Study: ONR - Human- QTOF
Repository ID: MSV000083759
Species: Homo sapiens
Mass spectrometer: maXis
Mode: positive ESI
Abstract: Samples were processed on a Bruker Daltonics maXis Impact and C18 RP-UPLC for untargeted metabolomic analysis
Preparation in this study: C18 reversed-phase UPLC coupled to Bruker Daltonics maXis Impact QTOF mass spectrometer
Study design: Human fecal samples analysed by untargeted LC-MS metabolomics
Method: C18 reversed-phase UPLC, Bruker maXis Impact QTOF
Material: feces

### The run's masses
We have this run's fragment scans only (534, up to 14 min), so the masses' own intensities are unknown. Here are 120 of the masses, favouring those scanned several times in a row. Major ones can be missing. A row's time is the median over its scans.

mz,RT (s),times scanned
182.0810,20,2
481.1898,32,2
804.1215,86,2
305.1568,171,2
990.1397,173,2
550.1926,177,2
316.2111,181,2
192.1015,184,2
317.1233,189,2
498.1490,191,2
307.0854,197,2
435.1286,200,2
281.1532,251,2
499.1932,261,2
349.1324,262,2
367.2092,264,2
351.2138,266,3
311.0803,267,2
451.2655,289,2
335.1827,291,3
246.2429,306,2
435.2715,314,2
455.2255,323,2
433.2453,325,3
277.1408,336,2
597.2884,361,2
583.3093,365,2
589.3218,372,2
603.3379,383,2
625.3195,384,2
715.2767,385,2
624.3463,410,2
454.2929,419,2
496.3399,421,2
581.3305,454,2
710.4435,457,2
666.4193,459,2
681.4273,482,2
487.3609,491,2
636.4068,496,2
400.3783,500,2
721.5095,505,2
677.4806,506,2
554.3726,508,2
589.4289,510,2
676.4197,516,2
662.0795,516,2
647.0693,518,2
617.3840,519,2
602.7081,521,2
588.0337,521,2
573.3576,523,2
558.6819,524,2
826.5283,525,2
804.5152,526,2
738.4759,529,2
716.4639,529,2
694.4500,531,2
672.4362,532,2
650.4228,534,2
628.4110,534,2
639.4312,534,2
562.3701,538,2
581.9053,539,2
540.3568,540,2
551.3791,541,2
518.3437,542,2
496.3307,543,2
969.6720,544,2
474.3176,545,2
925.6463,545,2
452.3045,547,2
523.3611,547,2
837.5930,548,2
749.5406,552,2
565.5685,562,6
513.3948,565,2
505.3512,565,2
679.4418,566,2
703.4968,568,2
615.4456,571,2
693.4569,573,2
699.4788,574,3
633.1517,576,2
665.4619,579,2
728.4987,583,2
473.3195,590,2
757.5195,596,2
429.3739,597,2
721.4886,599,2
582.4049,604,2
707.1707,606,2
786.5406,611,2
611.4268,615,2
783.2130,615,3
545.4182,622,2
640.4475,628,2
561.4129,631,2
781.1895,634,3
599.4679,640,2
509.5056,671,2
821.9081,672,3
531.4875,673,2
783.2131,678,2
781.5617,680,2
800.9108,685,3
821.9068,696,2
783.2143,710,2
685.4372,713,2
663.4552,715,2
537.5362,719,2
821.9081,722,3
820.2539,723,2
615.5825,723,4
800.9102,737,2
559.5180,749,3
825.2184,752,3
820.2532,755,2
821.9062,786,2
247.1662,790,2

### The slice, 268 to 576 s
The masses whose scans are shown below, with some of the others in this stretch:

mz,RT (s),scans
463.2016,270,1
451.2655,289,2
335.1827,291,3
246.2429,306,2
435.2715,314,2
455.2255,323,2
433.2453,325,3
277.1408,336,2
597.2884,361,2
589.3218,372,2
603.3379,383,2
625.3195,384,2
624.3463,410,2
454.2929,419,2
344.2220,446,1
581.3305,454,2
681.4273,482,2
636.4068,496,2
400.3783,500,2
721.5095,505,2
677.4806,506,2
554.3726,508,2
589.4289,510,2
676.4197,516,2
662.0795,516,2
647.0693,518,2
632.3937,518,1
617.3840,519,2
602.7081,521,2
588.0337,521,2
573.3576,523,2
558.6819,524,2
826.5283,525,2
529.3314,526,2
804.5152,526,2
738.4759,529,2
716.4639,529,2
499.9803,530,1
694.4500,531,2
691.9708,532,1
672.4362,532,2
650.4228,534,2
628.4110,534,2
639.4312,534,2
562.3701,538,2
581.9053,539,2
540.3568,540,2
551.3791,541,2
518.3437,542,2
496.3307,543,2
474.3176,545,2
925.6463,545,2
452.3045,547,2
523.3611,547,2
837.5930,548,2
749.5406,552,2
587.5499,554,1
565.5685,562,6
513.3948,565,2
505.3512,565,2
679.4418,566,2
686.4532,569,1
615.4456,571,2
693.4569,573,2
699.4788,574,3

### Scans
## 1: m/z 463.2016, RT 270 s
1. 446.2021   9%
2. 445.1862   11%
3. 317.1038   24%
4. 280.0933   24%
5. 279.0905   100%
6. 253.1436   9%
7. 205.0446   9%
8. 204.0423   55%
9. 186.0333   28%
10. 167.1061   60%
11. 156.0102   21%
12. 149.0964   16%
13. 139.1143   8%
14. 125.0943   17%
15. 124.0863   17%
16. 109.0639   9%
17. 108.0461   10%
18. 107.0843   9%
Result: No formula scored well. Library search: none.

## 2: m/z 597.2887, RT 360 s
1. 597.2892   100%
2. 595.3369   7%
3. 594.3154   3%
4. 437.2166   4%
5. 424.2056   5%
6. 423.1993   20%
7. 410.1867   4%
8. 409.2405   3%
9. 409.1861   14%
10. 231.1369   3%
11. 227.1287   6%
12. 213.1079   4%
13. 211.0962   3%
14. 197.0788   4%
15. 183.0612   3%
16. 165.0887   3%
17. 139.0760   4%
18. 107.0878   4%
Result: Ion formula probably C28H46NaO12+.
Fragment ions: m/z 139.0760 C8H11O2+; m/z 165.0887 C8H14NaO2+; m/z 197.0788 C8H14NaO4+; m/z 211.0962 C11H15O4+; m/z 227.1287 C12H19O4+; m/z 597.2892 C28H46NaO12+ precursor

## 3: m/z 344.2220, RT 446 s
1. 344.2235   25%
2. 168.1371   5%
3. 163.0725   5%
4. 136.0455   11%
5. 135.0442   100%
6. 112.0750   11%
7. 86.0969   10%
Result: [M+H]+ of C21H29NO3, probably Piperolein B, O=C(CCCCCCC=Cc1ccc2c(c1)OCO2)N1CCCCC1. Likely class: Benzodioxoles.
Fragment ions: m/z 86.0969 C5H12N+; m/z 112.0750 C6H10NO+; m/z 135.0442 C8H7O2+; m/z 344.2235 C21H30NO3+ precursor
Structure candidates for C21H29NO3 [M+H]+, most likely first: Piperolein B, O=C(CCCCCCC=Cc1ccc2c(c1)OCO2)N1CCCCC1, p=81%; something else, p=19%

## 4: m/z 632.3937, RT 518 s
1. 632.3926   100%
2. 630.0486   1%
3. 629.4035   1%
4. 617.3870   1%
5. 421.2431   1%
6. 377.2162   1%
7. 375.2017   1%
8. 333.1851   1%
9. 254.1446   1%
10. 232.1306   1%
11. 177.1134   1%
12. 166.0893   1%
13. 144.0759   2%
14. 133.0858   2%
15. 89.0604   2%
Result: Low-mass fragments fit 144.0759 C5H10N3O2+, 89.0604 C4H9O2+. No formula scored well. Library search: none.

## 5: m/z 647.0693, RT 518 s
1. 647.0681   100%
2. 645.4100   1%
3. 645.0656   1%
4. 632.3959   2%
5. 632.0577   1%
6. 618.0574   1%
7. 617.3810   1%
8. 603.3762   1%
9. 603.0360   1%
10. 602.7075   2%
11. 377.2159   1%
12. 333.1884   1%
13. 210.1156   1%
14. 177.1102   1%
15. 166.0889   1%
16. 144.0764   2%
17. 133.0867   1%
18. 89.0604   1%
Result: Low-mass fragments fit 144.0764 C5H10N3O2+, 133.0867 C6H13O3+, 89.0604 C4H9O2+. No formula scored well. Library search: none.

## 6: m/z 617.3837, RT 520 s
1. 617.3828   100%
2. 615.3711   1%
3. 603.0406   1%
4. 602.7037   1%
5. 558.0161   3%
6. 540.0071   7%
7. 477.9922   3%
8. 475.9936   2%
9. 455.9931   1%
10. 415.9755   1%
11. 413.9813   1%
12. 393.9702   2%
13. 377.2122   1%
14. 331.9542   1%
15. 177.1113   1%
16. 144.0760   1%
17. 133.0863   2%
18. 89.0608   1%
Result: Low-mass fragments fit 144.0760 C5H10N3O2+, 89.0608 C4H9O2+. No formula scored well. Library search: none.

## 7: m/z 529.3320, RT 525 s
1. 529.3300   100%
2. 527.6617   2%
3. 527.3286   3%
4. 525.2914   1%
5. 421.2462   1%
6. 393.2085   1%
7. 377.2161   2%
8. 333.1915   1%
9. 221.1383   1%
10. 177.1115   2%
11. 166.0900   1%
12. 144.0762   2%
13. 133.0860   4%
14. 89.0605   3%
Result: Low-mass fragments fit 144.0762 C5H10N3O2+, 89.0605 C4H9O2+. No formula scored well. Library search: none.

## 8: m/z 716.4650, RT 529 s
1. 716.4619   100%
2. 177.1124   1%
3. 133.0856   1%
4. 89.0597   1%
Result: Likely CCCCCCCCC=CCCCCCCCCOCCOCCOCCOCCOCCOCCOCCOC(=O)CS(=O)(=O)O or a close isomer (C34H66O12S, [M+NH4]+). This scan alone may not settle the call.
Fragment ions: m/z 89.0597 C4H9O2+; m/z 133.0856 C6H13O3+; m/z 177.1124 C8H17O4+; m/z 716.4619 C34H70NO12S+ precursor

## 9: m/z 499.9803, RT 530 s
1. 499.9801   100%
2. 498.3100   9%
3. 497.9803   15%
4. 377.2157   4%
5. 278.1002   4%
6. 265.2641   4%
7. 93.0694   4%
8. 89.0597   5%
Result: Low-mass fragments fit 93.0694 C7H9+, 89.0597 C4H9O2+. No formula scored well. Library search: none.

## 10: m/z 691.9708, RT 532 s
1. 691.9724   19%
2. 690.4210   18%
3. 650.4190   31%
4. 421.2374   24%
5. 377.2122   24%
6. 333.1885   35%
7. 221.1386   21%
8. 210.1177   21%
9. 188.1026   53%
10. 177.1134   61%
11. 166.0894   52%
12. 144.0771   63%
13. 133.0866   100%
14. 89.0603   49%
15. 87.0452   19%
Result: Low-mass fragments fit 133.0866 C6H13O3+, 89.0603 C4H9O2+, 87.0452 C4H7O2+. No formula scored well. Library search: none.

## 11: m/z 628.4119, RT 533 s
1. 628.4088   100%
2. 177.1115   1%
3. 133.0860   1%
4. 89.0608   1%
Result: Tentatively CCCCCCCCC=CCCCCCCCCOCCOCCOCCOCCOCCOC(=O)CS(=O)(=O)O or a related isomer (C30H58O10S, [M+NH4]+). This scan alone may not settle the call.
Fragment ions: m/z 89.0608 C4H9O2+; m/z 133.0860 C6H13O3+; m/z 177.1115 C8H17O4+; m/z 628.4088 C30H62NO10S+ precursor

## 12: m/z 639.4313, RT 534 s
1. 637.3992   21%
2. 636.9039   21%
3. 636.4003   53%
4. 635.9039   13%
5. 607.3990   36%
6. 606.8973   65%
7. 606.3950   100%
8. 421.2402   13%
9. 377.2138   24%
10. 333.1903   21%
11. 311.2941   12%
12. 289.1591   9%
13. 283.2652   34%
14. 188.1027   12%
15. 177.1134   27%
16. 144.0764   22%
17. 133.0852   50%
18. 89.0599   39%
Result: Low-mass fragments fit 144.0764 C5H10N3O2+, 89.0599 C4H9O2+. No formula scored well. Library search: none.

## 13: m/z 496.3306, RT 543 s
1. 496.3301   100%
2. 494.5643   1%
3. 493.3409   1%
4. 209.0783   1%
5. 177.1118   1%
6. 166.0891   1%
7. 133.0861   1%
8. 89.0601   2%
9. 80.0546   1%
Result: Ion formula probably C24H50NO7S+.
Fragment ions: m/z 166.0891 C6H16NO2S+; m/z 496.3301 C24H50NO7S+ precursor

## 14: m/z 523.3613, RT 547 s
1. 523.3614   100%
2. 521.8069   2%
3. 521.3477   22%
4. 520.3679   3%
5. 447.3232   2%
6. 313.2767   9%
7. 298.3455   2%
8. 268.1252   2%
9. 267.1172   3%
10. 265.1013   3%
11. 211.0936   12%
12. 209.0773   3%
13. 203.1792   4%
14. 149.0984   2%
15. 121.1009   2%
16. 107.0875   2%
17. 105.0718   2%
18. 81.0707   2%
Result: Composition C28H52NaO7+; not identified further.

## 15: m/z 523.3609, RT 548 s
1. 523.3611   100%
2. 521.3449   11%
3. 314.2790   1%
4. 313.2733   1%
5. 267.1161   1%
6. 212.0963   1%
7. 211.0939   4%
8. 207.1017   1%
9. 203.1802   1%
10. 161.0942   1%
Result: Ion formula probably C28H52NaO7+.

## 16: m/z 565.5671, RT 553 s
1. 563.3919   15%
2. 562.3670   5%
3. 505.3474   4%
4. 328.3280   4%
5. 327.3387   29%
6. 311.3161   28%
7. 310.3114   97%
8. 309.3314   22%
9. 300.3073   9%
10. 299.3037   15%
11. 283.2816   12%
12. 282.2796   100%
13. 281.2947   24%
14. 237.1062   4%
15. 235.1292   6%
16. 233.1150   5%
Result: Likely N-[2-(hexadecanoylamino)ethyl]octadecanamide, CCCCCCCCCCCCCCCCCC(=O)NCCNC(=O)CCCCCCCCCCCCCCC or a close isomer (C36H72N2O2, [M+H]+). Likely class: Fatty Acyls.
Fragment ions: m/z 281.2947 C18H37N2+; m/z 282.2796 C18H36NO+; m/z 299.3037 C18H39N2O+; m/z 310.3114 C20H40NO+; m/z 327.3387 C20H43N2O+

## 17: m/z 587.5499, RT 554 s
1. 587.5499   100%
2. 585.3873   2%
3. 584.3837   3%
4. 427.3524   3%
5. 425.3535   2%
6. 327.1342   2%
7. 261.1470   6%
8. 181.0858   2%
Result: Composition C36H72N2NaO2+; not identified further. This ion alone may not settle the call.

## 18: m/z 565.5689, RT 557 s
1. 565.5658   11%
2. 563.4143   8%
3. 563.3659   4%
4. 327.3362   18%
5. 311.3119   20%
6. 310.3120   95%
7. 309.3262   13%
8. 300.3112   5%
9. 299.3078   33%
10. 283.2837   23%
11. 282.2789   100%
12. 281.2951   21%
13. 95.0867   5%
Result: Likely N-[2-(hexadecanoylamino)ethyl]octadecanamide, CCCCCCCCCCCCCCCCCC(=O)NCCNC(=O)CCCCCCCCCCCCCCC or a close isomer (C36H72N2O2, [M+H]+). Likely class: Fatty Acyls.
Fragment ions: m/z 95.0867 C7H11+; m/z 281.2951 C18H37N2+; m/z 282.2789 C18H36NO+; m/z 299.3078 C18H39N2O+; m/z 309.3262 C20H41N2+; m/z 310.3120 C20H40NO+; m/z 327.3362 C20H43N2O+; m/z 565.5658 C36H73N2O2+ precursor

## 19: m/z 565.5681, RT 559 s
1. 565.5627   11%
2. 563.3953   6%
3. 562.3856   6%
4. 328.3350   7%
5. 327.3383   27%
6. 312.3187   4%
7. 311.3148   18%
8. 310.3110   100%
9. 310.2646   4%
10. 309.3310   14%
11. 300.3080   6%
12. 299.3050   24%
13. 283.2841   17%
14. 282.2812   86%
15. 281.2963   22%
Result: Likely N-[2-(hexadecanoylamino)ethyl]octadecanamide, CCCCCCCCCCCCCCCCCC(=O)NCCNC(=O)CCCCCCCCCCCCCCC or a close isomer (C36H72N2O2, [M+H]+). Likely class: Fatty Acyls.
Fragment ions: m/z 281.2963 C18H37N2+; m/z 282.2812 C18H36NO+; m/z 299.3050 C18H39N2O+; m/z 310.3110 C20H40NO+; m/z 327.3383 C20H43N2O+; m/z 565.5627 C36H73N2O2+ precursor

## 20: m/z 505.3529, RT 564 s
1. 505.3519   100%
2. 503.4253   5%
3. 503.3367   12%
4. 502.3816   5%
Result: Ion formula probably C30H49O6+.

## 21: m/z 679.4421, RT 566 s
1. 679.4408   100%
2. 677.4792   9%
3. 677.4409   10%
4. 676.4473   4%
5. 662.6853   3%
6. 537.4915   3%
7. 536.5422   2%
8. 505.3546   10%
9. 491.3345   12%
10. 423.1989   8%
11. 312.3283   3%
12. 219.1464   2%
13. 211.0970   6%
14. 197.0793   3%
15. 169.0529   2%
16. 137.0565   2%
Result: Ion formula probably C36H64NaO10+.
Fragment ions: m/z 137.0565 C6H10NaO2+; m/z 197.0793 C8H14NaO4+; m/z 211.0970 C11H15O4+; m/z 423.1989 C20H32NaO8+; m/z 505.3546 C30H49O6+; m/z 679.4408 C36H64NaO10+ precursor

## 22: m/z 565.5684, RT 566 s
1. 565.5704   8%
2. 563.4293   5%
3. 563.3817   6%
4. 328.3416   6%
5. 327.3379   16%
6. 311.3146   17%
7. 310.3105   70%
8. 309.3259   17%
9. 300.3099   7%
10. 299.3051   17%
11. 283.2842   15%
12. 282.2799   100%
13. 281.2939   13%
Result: Likely N-[2-(hexadecanoylamino)ethyl]octadecanamide, CCCCCCCCCCCCCCCCCC(=O)NCCNC(=O)CCCCCCCCCCCCCCC or a close isomer (C36H72N2O2, [M+H]+). Likely class: Fatty Acyls.
Fragment ions: m/z 281.2939 C18H37N2+; m/z 282.2799 C18H36NO+; m/z 299.3051 C18H39N2O+; m/z 309.3259 C20H41N2+; m/z 310.3105 C20H40NO+; m/z 327.3379 C20H43N2O+; m/z 565.5704 C36H73N2O2+ precursor

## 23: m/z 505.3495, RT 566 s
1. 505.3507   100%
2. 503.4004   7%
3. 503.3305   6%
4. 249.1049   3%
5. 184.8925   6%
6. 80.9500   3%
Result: Ion formula probably C30H49O6+. This scan alone may not settle the call.

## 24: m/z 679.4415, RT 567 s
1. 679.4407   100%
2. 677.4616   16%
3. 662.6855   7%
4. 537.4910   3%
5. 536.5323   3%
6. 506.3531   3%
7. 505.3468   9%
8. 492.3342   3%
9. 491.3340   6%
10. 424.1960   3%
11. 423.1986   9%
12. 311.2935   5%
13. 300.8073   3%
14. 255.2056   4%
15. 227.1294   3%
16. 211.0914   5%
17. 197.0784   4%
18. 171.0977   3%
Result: Composition C36H64NaO10+; not identified further. This scan alone may not settle the call.

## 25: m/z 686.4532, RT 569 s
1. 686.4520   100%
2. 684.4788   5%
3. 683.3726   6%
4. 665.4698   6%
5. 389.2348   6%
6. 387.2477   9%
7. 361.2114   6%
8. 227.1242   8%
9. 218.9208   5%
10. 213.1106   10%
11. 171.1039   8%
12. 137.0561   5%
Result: Ion formula probably C35H70KNO7P+. This ion alone may not settle the call.

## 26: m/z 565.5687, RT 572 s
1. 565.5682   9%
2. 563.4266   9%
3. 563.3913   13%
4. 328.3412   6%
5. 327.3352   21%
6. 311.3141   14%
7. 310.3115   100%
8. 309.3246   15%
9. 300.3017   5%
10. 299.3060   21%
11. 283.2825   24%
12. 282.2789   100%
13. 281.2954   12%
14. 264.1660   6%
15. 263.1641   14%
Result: Likely N-[2-(hexadecanoylamino)ethyl]octadecanamide, CCCCCCCCCCCCCCCCCC(=O)NCCNC(=O)CCCCCCCCCCCCCCC or a close isomer (C36H72N2O2, [M+H]+).
Fragment ions: m/z 281.2954 C18H37N2+; m/z 282.2789 C18H36NO+; m/z 299.3060 C18H39N2O+; m/z 309.3246 C20H41N2+; m/z 310.3115 C20H40NO+; m/z 327.3352 C20H43N2O+; m/z 565.5682 C36H73N2O2+ precursor

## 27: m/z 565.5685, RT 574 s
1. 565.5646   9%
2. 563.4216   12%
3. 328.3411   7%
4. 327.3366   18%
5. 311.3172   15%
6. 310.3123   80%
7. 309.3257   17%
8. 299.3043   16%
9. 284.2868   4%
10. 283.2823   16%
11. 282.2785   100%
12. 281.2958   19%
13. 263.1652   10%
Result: Likely N-[2-(hexadecanoylamino)ethyl]octadecanamide, CCCCCCCCCCCCCCCCCC(=O)NCCNC(=O)CCCCCCCCCCCCCCC or a close isomer (C36H72N2O2, [M+H]+).
Fragment ions: m/z 281.2958 C18H37N2+; m/z 282.2785 C18H36NO+; m/z 299.3043 C18H39N2O+; m/z 309.3257 C20H41N2+; m/z 310.3123 C20H40NO+; m/z 327.3366 C20H43N2O+; m/z 565.5646 C36H73N2O2+ precursor

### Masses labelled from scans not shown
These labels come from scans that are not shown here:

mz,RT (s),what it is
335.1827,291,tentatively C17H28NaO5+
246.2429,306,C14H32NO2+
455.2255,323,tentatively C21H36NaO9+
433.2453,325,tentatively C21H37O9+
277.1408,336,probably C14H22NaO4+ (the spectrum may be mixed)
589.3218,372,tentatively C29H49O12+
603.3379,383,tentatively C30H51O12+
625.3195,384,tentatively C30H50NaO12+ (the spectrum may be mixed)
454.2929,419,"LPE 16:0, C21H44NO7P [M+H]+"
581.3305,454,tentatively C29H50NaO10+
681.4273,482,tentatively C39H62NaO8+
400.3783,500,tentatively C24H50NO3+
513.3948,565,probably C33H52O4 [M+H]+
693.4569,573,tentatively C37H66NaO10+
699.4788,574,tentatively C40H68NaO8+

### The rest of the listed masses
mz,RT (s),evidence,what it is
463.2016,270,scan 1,unknown
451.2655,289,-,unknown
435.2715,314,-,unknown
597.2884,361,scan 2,tentatively C28H46NaO12+
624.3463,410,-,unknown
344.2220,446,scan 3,"likely Piperolein B, C21H29NO3 [M+H]+"
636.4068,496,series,"likely an ethoxylated polymer, in a series with steps of C2H4O"
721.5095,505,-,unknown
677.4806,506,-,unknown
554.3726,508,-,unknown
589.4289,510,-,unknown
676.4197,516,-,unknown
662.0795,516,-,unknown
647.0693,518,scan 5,unknown
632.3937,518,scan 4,unknown
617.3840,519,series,"likely an ethoxylated polymer, in a series with steps of C2H4O"
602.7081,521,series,"likely an ethoxylated polymer, in a series with steps of C2H4O"
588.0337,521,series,"likely an ethoxylated polymer, in a series with steps of C2H4O"
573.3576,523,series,"likely an ethoxylated polymer, in a series with steps of C2H4O"
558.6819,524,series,"likely an ethoxylated polymer, in a series with steps of C2H4O"
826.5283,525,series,"likely an ethoxylated polymer, in a series with steps of C2H4O"
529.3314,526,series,"likely an ethoxylated polymer, in a series with steps of C2H4O"
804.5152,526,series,"likely an ethoxylated polymer, in a series with steps of C2H4O"
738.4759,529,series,"likely an ethoxylated polymer, in a series with steps of C2H4O"
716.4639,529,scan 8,"likely CCCCCCCCC=CCCCCCCCCOCCOCCOCCOCCOCCOCCOCCOC(=O)CS(=O)(=O)O or an isomer, C34H66O12S [M+NH4]+, usually a lab contaminant"
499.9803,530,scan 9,unknown
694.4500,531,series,"likely an ethoxylated polymer, in a series with steps of C2H4O"
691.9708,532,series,"likely an ethoxylated polymer, in a series with steps of C2H4O"
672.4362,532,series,"likely an ethoxylated polymer, in a series with steps of C2H4O"
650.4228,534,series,"likely an ethoxylated polymer, in a series with steps of C2H4O"
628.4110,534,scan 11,"tentatively CCCCCCCCC=CCCCCCCCCOCCOCCOCCOCCOCCOC(=O)CS(=O)(=O)O or an isomer, C30H58O10S [M+NH4]+, usually a lab contaminant"
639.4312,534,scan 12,unknown
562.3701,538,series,"likely an ethoxylated polymer, in a series with steps of C2H4O"
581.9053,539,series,"likely an ethoxylated polymer, in a series with steps of C2H4O"
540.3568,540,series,"likely an ethoxylated polymer, in a series with steps of C2H4O"
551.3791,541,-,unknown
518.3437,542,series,"likely an ethoxylated polymer, in a series with steps of C2H4O"
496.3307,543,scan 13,"tentatively C24H50NO7S+, in a PEG-type series, so probably a contaminant"
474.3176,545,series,"likely an ethoxylated polymer, in a series with steps of C2H4O"
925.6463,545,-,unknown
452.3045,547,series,"likely an ethoxylated polymer, in a series with steps of C2H4O"
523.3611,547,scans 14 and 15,probably C28H52NaO7+
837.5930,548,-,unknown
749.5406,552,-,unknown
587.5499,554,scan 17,probably C36H72N2NaO2+
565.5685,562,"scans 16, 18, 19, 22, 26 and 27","likely N-[2-(hexadecanoylamino)ethyl]octadecanamide or an isomer, C36H72N2O2 [M+H]+, usually a lab contaminant"
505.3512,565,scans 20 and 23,tentatively C30H49O6+
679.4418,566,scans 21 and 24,tentatively C36H64NaO10+
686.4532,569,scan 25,tentatively C35H70KNO7P+
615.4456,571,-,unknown